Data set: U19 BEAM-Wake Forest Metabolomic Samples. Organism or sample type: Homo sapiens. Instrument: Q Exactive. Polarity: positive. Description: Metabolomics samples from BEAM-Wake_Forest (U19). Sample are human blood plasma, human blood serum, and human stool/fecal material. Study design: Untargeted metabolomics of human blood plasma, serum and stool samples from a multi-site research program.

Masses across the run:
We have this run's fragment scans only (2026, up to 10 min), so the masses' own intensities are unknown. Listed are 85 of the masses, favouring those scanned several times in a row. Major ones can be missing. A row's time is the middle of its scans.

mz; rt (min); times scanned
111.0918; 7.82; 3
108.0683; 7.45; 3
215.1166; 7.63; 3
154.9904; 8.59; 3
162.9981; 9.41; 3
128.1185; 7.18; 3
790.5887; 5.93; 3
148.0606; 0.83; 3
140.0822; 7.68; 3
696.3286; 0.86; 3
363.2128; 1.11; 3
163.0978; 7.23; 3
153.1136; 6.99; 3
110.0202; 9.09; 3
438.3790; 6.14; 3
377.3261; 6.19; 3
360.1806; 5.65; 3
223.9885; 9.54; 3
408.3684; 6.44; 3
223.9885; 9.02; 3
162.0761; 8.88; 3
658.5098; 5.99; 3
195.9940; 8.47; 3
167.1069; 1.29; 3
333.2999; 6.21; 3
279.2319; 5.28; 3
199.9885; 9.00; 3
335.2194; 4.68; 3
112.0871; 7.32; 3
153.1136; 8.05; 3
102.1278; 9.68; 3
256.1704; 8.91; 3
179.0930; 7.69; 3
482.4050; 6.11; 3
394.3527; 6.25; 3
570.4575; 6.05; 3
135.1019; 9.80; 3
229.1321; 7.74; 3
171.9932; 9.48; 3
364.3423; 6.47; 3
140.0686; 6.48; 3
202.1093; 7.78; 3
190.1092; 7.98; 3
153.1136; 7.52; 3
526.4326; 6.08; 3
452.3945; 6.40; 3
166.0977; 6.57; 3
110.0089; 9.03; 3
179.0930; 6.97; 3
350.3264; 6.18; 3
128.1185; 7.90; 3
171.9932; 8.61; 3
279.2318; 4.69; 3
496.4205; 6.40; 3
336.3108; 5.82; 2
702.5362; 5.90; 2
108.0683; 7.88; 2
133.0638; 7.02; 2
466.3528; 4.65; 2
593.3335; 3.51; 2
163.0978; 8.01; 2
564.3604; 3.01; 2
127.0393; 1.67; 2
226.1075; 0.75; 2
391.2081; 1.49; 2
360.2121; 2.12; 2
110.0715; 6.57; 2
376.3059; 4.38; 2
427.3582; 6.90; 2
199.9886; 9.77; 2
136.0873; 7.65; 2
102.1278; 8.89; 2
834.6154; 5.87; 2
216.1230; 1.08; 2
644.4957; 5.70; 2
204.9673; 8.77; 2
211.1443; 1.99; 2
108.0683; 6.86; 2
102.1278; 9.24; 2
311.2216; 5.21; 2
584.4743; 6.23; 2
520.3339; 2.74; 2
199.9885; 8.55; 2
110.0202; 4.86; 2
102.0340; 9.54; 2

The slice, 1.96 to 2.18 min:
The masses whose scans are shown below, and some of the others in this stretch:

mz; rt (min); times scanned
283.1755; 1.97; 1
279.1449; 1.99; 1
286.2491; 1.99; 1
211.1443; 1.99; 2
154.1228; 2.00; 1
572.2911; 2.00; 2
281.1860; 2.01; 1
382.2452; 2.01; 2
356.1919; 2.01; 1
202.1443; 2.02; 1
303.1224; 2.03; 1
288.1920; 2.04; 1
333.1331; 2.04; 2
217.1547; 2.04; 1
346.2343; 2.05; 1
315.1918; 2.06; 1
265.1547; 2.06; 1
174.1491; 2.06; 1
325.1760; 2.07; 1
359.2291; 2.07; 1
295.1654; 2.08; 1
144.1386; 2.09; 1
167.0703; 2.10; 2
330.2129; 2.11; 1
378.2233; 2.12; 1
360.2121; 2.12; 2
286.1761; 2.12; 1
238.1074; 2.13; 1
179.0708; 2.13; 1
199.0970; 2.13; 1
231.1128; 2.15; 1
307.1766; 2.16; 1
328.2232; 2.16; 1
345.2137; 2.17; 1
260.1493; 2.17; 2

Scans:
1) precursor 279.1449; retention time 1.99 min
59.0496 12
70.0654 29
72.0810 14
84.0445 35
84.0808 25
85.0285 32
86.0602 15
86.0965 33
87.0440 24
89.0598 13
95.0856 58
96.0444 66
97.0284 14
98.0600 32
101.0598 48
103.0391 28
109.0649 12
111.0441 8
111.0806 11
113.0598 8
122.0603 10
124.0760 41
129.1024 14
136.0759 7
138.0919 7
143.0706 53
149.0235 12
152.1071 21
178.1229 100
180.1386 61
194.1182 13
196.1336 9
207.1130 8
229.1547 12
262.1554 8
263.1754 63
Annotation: Fragments with one fitting formula: 152.1071 C9H14NO+, 143.0706 C7H11O3+, 138.0919 C8H12NO+, 136.0759 C8H10NO+, 129.1024 C6H13N2O+, 124.0760 C7H10NO+, 122.0603 C7H8NO+, 113.0598 C6H9O2+, 111.0806 C7H11O+, 109.0649 C7H9O+, 103.0391 C4H7O3+, 101.0598 C5H9O2+, 98.0600 C5H8NO+, 96.0444 C5H6NO+, 95.0856 C7H11+, 89.0598 C4H9O2+, 87.0440 C4H7O2+, 86.0965 C5H12N+, 86.0602 C4H8NO+, 85.0285 C4H5O2+, 84.0808 C5H10N+, 84.0445 C4H6NO+, 72.0810 C4H10N+, 70.0654 C4H8N+, 59.0496 C3H7O+. Possible markers: 86.0965 (leucine or isoleucine immonium), 84.0808 (lysine or pipecolate immonium), 84.0445 (glutamate or glutamine fragment). Formula: undetermined. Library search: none.

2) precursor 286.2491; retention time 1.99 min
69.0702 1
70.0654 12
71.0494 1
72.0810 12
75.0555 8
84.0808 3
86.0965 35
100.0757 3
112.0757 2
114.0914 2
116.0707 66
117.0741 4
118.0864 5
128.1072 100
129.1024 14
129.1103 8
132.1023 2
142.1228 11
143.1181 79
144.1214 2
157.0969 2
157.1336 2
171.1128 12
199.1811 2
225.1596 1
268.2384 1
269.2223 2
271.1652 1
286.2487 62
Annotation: Formula C15H31N3O2 ([M+H]+), rings plus double bonds: 2. No structure assigned.
Peaks: 70.0654 C4H8N+; 72.0810 C4H10N+; 75.0555 C2H7N2O+; 86.0965 C5H12N+; 116.0707 C5H10NO2+; 118.0864 C5H12NO2+; 128.1072 C7H14NO+; 129.1024 C6H13N2O+; 142.1228 C8H16NO+; 143.1181 C7H15N2O+; 171.1128 C8H15N2O2+; 286.2487 C15H32N3O2+ (precursor)

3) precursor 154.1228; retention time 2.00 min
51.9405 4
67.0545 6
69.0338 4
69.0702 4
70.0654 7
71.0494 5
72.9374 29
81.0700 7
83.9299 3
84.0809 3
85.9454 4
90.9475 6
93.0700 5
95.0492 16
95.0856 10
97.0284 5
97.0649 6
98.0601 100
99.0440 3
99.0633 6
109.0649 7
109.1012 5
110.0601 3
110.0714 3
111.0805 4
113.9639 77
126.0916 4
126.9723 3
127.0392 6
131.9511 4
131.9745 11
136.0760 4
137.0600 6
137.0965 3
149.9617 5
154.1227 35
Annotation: C9H16NO+; most likely C9H15NO as [M+H]+. No structure assigned.

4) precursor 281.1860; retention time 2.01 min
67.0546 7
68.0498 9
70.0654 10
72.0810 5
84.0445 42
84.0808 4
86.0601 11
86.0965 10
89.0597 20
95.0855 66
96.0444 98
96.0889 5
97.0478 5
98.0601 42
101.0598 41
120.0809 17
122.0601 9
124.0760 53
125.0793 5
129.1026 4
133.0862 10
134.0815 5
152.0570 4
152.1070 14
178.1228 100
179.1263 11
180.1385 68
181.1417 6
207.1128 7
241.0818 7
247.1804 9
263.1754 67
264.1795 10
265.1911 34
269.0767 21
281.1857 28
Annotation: C15H25N2O3+; most likely C15H24N2O3 as [M+H]+. No structure assigned. Estimated probability 0.80.
Peaks: 67.0546 C5H7+; 68.0498 C4H6N+; 70.0654 C4H8N+; 72.0810 C4H10N+; 84.0445 C4H6NO+; 84.0808 C5H10N+; 86.0601 C4H8NO+; 86.0965 C5H12N+; 95.0855 C7H11+; 96.0444 C5H6NO+; 98.0601 C5H8NO+; 101.0598 C5H9O2+; 120.0809 C8H10N+; 122.0601 C7H8NO+; 124.0760 C7H10NO+; 129.1026 C6H13N2O+; 134.0815 C5H12NO3+; 152.1070 C9H14NO+; 178.1228 C11H16NO+; 180.1385 C11H18NO+; 207.1128 C11H15N2O2+ (C4H10O lost); 263.1754 C15H23N2O2+ (H2O lost); 281.1857 C15H25N2O3+ (precursor)

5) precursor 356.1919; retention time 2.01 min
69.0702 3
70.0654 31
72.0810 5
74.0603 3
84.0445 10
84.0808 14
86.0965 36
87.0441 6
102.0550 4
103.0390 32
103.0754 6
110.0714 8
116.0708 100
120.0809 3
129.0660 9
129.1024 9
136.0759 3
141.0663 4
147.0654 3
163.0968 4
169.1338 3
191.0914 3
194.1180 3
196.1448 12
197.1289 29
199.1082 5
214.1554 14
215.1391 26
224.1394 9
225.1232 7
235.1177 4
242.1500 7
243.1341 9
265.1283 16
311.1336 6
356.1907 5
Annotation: Ion formula C14H30NO9+; adduct and structure open. Estimated probability 0.92. Likely class: Carboxylic acids and derivatives. This scan alone may not settle the call.
Peaks: 87.0441 C4H7O2+; 103.0390 C4H7O3+; 103.0754 C5H11O2+; 265.1283 C11H21O7+ (C3H9NO2 lost); 311.1336 C12H23O9+ (C2H7N lost); 356.1907 C14H30NO9+ (precursor)

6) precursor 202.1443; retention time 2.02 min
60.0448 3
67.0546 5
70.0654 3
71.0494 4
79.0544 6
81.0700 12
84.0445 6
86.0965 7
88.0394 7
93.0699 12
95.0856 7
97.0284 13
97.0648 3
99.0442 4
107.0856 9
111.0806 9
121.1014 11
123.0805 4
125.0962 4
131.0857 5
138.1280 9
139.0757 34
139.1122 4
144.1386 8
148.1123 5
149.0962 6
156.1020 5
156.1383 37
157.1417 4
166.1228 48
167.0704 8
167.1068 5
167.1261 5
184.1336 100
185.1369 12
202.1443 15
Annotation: C10H20NO3+; most likely C10H19NO3 as [M+H]+. No structure assigned. Estimated probability 0.78.
Candidates for C10H19NO3 [M+H]+, with the chance of each: 10-amino-9-oxodecanoic acid, NCC(=O)CCCCCCCC(=O)O, p=10%; none of these, p=90%
Peaks: 67.0546 C5H7+; 79.0544 C6H7+; 81.0700 C6H9+; 84.0445 C4H6NO+; 86.0965 C5H12N+; 88.0394 C3H6NO2+; 93.0699 C7H9+; 95.0856 C7H11+; 97.0284 C5H5O2+; 107.0856 C8H11+; 111.0806 C7H11O+ (C3H9NO2 lost); 121.1014 C9H13+; 131.0857 C10H11+; 138.1280 C9H16N+ (CH2O2 + H2O lost); 139.0757 C8H11O2+; 144.1386 C8H18NO+ (C2H2O2 lost); 148.1123 C10H14N+ (3 H2O lost); 149.0962 C10H13O+ (2 H2O + NH3 lost); 156.1020 C8H14NO2+ (C2H6O lost); 156.1383 C9H18NO+ (CH2O2 lost); 166.1228 C10H16NO+ (2 H2O lost); 167.1068 C10H15O2+ (H2O + NH3 lost); 184.1336 C10H18NO2+ (H2O lost); 202.1443 C10H20NO3+ (precursor)

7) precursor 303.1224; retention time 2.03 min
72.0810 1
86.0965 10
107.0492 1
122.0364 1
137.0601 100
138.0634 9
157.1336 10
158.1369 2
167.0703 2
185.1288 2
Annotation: Fragments with one fitting formula: 157.1336 C8H17N2O+, 137.0601 C8H9O2+, 86.0965 C5H12N+. Formula: undetermined. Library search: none.

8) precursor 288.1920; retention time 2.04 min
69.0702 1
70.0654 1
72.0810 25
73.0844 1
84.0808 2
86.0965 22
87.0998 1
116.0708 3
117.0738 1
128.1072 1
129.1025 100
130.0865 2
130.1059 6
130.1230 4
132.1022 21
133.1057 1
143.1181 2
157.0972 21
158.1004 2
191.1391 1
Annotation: Level 3: related to the [M+H]+ ion of ValylIsoleucine, CCC(C)C(NC(=O)C(N)C(C)C)C(=O)O, with +C2H3NO (+57.0215 Da). That gives C13H25N3O4 ([M+H]+). The formula is firmer than the structure.
Peaks: 70.0654 C4H8N+; 72.0810 C4H10N+; 84.0808 C5H10N+; 86.0965 C5H12N+; 116.0708 C5H10NO2+; 129.1025 C6H13N2O+; 132.1022 C6H14NO2+; 143.1181 C7H15N2O+

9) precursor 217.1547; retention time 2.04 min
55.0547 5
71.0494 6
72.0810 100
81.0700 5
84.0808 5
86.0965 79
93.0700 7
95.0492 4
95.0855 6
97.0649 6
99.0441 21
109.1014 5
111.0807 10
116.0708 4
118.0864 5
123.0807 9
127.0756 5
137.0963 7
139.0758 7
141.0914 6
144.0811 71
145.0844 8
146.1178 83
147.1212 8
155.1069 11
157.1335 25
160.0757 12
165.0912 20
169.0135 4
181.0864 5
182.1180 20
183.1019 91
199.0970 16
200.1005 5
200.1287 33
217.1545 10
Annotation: C10H21N2O3+; most likely C10H20N2O3 as [M+H]+. No structure assigned. Estimated probability 0.82. Likely class: Carboxylic acids and derivatives.
Peaks: 55.0547 C4H7+; 71.0494 C4H7O+; 72.0810 C4H10N+; 81.0700 C6H9+; 84.0808 C5H10N+; 86.0965 C5H12N+; 93.0700 C7H9+; 95.0492 C6H7O+; 95.0855 C7H11+; 97.0649 C6H9O+; 99.0441 C5H7O2+; 109.1014 C8H13+; 111.0807 C7H11O+; 116.0708 C5H10NO2+; 118.0864 C5H12NO2+ (C5H9NO lost); 123.0807 C8H11O+; 127.0756 C7H11O2+ (C3H10N2O lost); 137.0963 C9H13O+; 139.0758 C8H11O2+; 141.0914 C8H13O2+ (C2H8N2O lost); 146.1178 C7H16NO2+ (C3H5NO lost); 155.1069 C9H15O2+ (CH6N2O lost); 157.1335 C8H17N2O+ (C2H4O2 lost); 182.1180 C10H16NO2+ (H2O + NH3 lost); 200.1287 C10H18NO3+ (NH3 lost); 217.1545 C10H21N2O3+ (precursor)

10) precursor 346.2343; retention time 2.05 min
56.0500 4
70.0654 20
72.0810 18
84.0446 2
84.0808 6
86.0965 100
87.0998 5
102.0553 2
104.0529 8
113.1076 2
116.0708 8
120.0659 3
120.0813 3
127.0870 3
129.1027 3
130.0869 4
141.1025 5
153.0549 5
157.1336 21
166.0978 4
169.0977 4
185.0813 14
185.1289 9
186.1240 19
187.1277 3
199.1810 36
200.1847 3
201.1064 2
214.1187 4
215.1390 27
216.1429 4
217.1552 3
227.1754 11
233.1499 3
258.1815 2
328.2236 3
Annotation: C16H32N3O5+; most likely C16H31N3O5 as [M+H]+. No structure assigned. Estimated probability 0.94. Likely class: Polypeptides.
Peaks: 70.0654 C4H8N+; 72.0810 C4H10N+; 84.0808 C5H10N+; 86.0965 C5H12N+; 116.0708 C5H10NO2+; 141.1025 C7H13N2O+; 153.0549 C8H9O3+; 157.1336 C8H17N2O+; 185.0813 C9H13O4+; 185.1289 C9H17N2O2+; 186.1240 C8H16N3O2+; 199.1810 C11H23N2O+; 215.1390 C10H19N2O3+; 227.1754 C12H23N2O2+

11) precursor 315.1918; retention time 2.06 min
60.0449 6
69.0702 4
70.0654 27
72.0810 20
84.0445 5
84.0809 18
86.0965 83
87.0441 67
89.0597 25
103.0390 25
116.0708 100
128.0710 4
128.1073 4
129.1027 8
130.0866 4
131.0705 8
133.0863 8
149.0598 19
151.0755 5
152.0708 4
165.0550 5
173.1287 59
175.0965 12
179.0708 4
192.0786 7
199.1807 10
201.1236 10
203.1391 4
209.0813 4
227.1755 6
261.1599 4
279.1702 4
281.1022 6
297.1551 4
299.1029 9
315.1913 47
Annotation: Tentative composition C15H27N2O5+. Estimated probability 0.84.
Peaks: 60.0449 C2H6NO+; 69.0702 C5H9+; 70.0654 C4H8N+; 72.0810 C4H10N+; 84.0445 C4H6NO+; 84.0809 C5H10N+; 86.0965 C5H12N+; 87.0441 C4H7O2+; 89.0597 C4H9O2+; 103.0390 C4H7O3+; 116.0708 C5H10NO2+; 128.0710 C6H10NO2+; 129.1027 C6H13N2O+; 130.0866 C6H12NO2+; 131.0705 C6H11O3+; 133.0863 C6H13O3+; 149.0598 C9H9O2+; 151.0755 C9H11O2+; 165.0550 C9H9O3+; 173.1287 C8H17N2O2+; 175.0965 C8H15O4+; 199.1807 C11H23N2O+; 201.1236 C9H17N2O3+; 227.1755 C12H23N2O2+ (C3H4O3 lost); 279.1702 C15H23N2O3+ (2 H2O lost); 315.1913 C15H27N2O5+ (precursor)

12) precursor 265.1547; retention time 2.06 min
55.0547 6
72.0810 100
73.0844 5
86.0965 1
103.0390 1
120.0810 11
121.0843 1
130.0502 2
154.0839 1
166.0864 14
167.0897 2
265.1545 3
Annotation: [M+H]+, C14H20N2O3, C(Cc1ccccc1)(NC(=O)C(N)C(C)C)C(=O)O, Valylphenylalanine [level 2].
Peaks: 55.0547 C4H7+; 72.0810 C4H10N+ valine immonium; 86.0965 C5H12N+; 120.0810 C8H10N+ phenylalanine immonium; 166.0864 C9H12NO2+ (C5H9NO lost); 265.1545 C14H21N2O3+ (precursor)

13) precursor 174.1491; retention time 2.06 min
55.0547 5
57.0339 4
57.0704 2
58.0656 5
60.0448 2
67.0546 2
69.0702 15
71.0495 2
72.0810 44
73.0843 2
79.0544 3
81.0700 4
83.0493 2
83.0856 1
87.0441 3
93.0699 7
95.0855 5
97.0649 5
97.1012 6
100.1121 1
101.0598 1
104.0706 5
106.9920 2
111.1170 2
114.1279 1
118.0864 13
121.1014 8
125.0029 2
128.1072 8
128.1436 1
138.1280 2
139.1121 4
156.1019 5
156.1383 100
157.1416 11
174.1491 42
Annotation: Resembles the [M+H]+ spectrum of Allyl hexanoate (C=CCOC(=O)CCCCC, m/z 157.1223); the precursor differs by +H3N. Ion formula C9H20NO2+. The formula is firmer than the structure.
Peaks: 55.0547 C4H7+; 57.0339 C3H5O+; 57.0704 C4H9+; 60.0448 C2H6NO+; 67.0546 C5H7+; 69.0702 C5H9+; 71.0495 C4H7O+; 72.0810 C4H10N+; 79.0544 C6H7+; 81.0700 C6H9+; 83.0493 C5H7O+; 83.0856 C6H11+ (C3H9NO2 lost); 87.0441 C4H7O2+ (C5H13N lost); 93.0699 C7H9+; 95.0855 C7H11+; 97.0649 C6H9O+; 97.1012 C7H13+ (C2H7NO2 lost); 100.1121 C6H14N+ (C3H6O2 lost); 101.0598 C5H9O2+ (C4H11N lost); 104.0706 C4H10NO2+ (C5H10 lost); 111.1170 C8H15+ (CH5NO2 lost); 114.1279 C7H16N+ (C2H4O2 lost); 118.0864 C5H12NO2+ (C4H8 lost); 121.1014 C9H13+ (2 H2O + NH3 lost); 128.1072 C7H14NO+ (C2H6O lost); 128.1436 C8H18N+ (CH2O2 lost); 138.1280 C9H16N+ (2 H2O lost); 139.1121 C9H15O+ (H2O + NH3 lost); 156.1383 C9H18NO+ (H2O lost); 174.1491 C9H20NO2+ (precursor)

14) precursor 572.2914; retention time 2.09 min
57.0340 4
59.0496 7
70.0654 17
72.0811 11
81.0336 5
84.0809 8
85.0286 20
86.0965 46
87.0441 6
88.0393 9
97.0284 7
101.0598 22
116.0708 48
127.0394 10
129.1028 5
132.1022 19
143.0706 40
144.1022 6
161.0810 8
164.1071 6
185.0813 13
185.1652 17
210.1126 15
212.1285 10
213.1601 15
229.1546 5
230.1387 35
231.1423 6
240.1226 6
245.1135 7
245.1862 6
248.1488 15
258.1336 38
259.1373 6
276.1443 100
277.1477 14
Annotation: Tentative composition C24H46NO14+. Estimated probability 0.75.
Peaks: 59.0496 C3H7O+; 70.0654 C4H8N+; 72.0811 C4H10N+; 81.0336 C5H5O+; 84.0809 C5H10N+; 85.0286 C4H5O2+; 86.0965 C5H12N+; 87.0441 C4H7O2+; 88.0393 C3H6NO2+; 97.0284 C5H5O2+; 101.0598 C5H9O2+; 116.0708 C5H10NO2+; 127.0394 C6H7O3+; 132.1022 C6H14NO2+; 143.0706 C7H11O3+; 144.1022 C7H14NO2+; 161.0810 C7H13O4+; 164.1071 C10H14NO+; 185.0813 C9H13O4+; 210.1126 C11H16NO3+; 212.1285 C11H18NO3+; 230.1387 C11H20NO4+; 240.1226 C12H18NO4+; 248.1488 C11H22NO5+; 258.1336 C12H20NO5+; 276.1443 C12H22NO6+

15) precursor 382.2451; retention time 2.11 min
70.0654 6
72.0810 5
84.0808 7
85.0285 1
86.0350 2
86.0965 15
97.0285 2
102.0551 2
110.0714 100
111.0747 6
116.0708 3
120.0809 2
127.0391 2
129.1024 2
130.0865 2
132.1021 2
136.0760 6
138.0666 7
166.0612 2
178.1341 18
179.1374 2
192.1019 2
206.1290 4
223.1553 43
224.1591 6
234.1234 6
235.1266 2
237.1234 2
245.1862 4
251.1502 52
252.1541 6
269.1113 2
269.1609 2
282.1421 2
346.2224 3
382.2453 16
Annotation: C18H32N5O4+; most likely C18H31N5O4 as [M+H]+. No structure assigned. Estimated probability 0.98. Likely class: Polypeptides.
Candidates for C18H31N5O4 [M+H]+, with the chance of each: CC(C)CC(NC(=O)C(CC(C)C)NC(=O)C(N)Cc1cnc[nH]1)C(=O)O, p=16%; CCC(C)C(NC(=O)C(CC(C)C)NC(=O)C(N)Cc1cnc[nH]1)C(=O)O, p=8%; CCC(C)C(NC(=O)C(NC(=O)C(N)Cc1cnc[nH]1)C(C)CC)C(=O)O, p=8%; CCC(C)C(NC(=O)C(N)Cc1cnc[nH]1)C(=O)NC(CC(C)C)C(=O)O, p=6%; none of these, p=62%
Peaks: 70.0654 C4H8N+; 72.0810 C4H10N+; 84.0808 C5H10N+; 86.0965 C5H12N+; 110.0714 C5H8N3+; 136.0760 C8H10NO+; 138.0666 C6H8N3O+; 178.1341 C10H16N3+; 223.1553 C11H19N4O+; 234.1234 C12H16N3O2+; 245.1862 C12H25N2O3+; 251.1502 C12H19N4O2+; 382.2453 C18H32N5O4+ (precursor)

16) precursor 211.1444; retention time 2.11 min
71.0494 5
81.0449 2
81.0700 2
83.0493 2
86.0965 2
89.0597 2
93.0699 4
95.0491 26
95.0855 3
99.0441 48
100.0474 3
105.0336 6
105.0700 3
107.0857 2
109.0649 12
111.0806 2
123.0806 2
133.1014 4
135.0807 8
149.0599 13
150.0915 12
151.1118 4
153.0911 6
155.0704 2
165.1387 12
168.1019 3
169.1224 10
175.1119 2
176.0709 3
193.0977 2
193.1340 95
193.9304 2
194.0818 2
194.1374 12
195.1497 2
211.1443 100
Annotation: Ion formula C11H19N2O2+; adduct and structure open. Estimated probability 1.00.
Peaks: 71.0494 C4H7O+; 95.0491 C6H7O+; 99.0441 C5H7O2+; 105.0336 C7H5O+; 109.0649 C7H9O+; 133.1014 C10H13+ (CH6N2O2 lost); 135.0807 C9H11O+ (C2H8N2O lost); 150.0915 C9H12NO+ (C2H7NO lost); 151.1118 C10H15O+ (CH4N2O lost); 153.0911 C9H13O2+ (C2H6N2 lost); 165.1387 C10H17N2+ (CH2O2 lost); 169.1224 C10H17O2+ (CH2N2 lost); 193.1340 C11H17N2O+ (H2O lost); 211.1443 C11H19N2O2+ (precursor)

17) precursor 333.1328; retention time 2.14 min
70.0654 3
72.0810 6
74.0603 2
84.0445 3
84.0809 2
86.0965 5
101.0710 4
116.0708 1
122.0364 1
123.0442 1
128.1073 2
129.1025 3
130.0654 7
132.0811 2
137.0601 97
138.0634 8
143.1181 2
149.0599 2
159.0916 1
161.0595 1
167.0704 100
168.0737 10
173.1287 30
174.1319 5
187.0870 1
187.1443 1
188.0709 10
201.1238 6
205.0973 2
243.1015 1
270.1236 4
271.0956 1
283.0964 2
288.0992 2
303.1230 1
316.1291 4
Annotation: Tentative composition C18H21O6+. This scan alone may not settle the call. Estimated probability 0.89.
Peaks: 137.0601 C8H9O2+; 167.0704 C9H11O3+

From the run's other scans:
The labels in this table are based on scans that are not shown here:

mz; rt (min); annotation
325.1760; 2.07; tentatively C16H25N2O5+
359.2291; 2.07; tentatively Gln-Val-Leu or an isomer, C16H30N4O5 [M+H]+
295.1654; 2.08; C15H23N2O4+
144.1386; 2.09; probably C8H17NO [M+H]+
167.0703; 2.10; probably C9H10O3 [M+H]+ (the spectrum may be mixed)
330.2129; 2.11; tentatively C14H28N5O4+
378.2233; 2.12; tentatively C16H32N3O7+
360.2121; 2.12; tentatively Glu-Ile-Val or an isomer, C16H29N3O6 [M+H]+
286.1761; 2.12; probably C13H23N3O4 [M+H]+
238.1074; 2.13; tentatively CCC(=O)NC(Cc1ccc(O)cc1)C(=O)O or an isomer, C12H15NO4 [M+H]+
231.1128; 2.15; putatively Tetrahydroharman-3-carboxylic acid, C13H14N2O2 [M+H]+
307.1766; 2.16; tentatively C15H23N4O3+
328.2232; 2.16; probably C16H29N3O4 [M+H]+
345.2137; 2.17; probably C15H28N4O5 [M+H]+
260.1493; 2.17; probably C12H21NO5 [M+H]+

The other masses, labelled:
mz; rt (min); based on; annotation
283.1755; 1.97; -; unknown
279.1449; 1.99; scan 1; unknown
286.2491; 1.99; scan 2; probably C15H31N3O2 [M+H]+
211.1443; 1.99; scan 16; C11H19N2O2+
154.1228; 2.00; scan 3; probably C9H15NO [M+H]+
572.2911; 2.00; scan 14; tentatively C24H46NO14+
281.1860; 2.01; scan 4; probably C15H24N2O3 [M+H]+
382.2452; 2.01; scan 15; probably C18H31N5O4 [M+H]+
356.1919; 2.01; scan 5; probably C14H30NO9+
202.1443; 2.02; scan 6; probably C10H19NO3 [M+H]+
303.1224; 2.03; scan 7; unknown
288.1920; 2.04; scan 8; probably C13H25N3O4 [M+H]+
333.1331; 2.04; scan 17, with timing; probably [2M+H]+ of the molecule that gives 167.0703 (C9H10O3)
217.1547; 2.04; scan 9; probably C10H20N2O3 [M+H]+
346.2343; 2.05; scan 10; probably C16H31N3O5 [M+H]+
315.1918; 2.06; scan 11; tentatively C15H27N2O5+
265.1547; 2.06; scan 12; putatively Valylphenylalanine, C14H20N2O3 [M+H]+
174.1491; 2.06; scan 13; C9H20NO2+
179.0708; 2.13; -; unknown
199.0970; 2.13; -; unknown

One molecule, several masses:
- At 2.10 min, 2 masses probably come from one molecule, C9H10O3: 167.0703 [M+H]+ and 333.1331 [2M+H]+.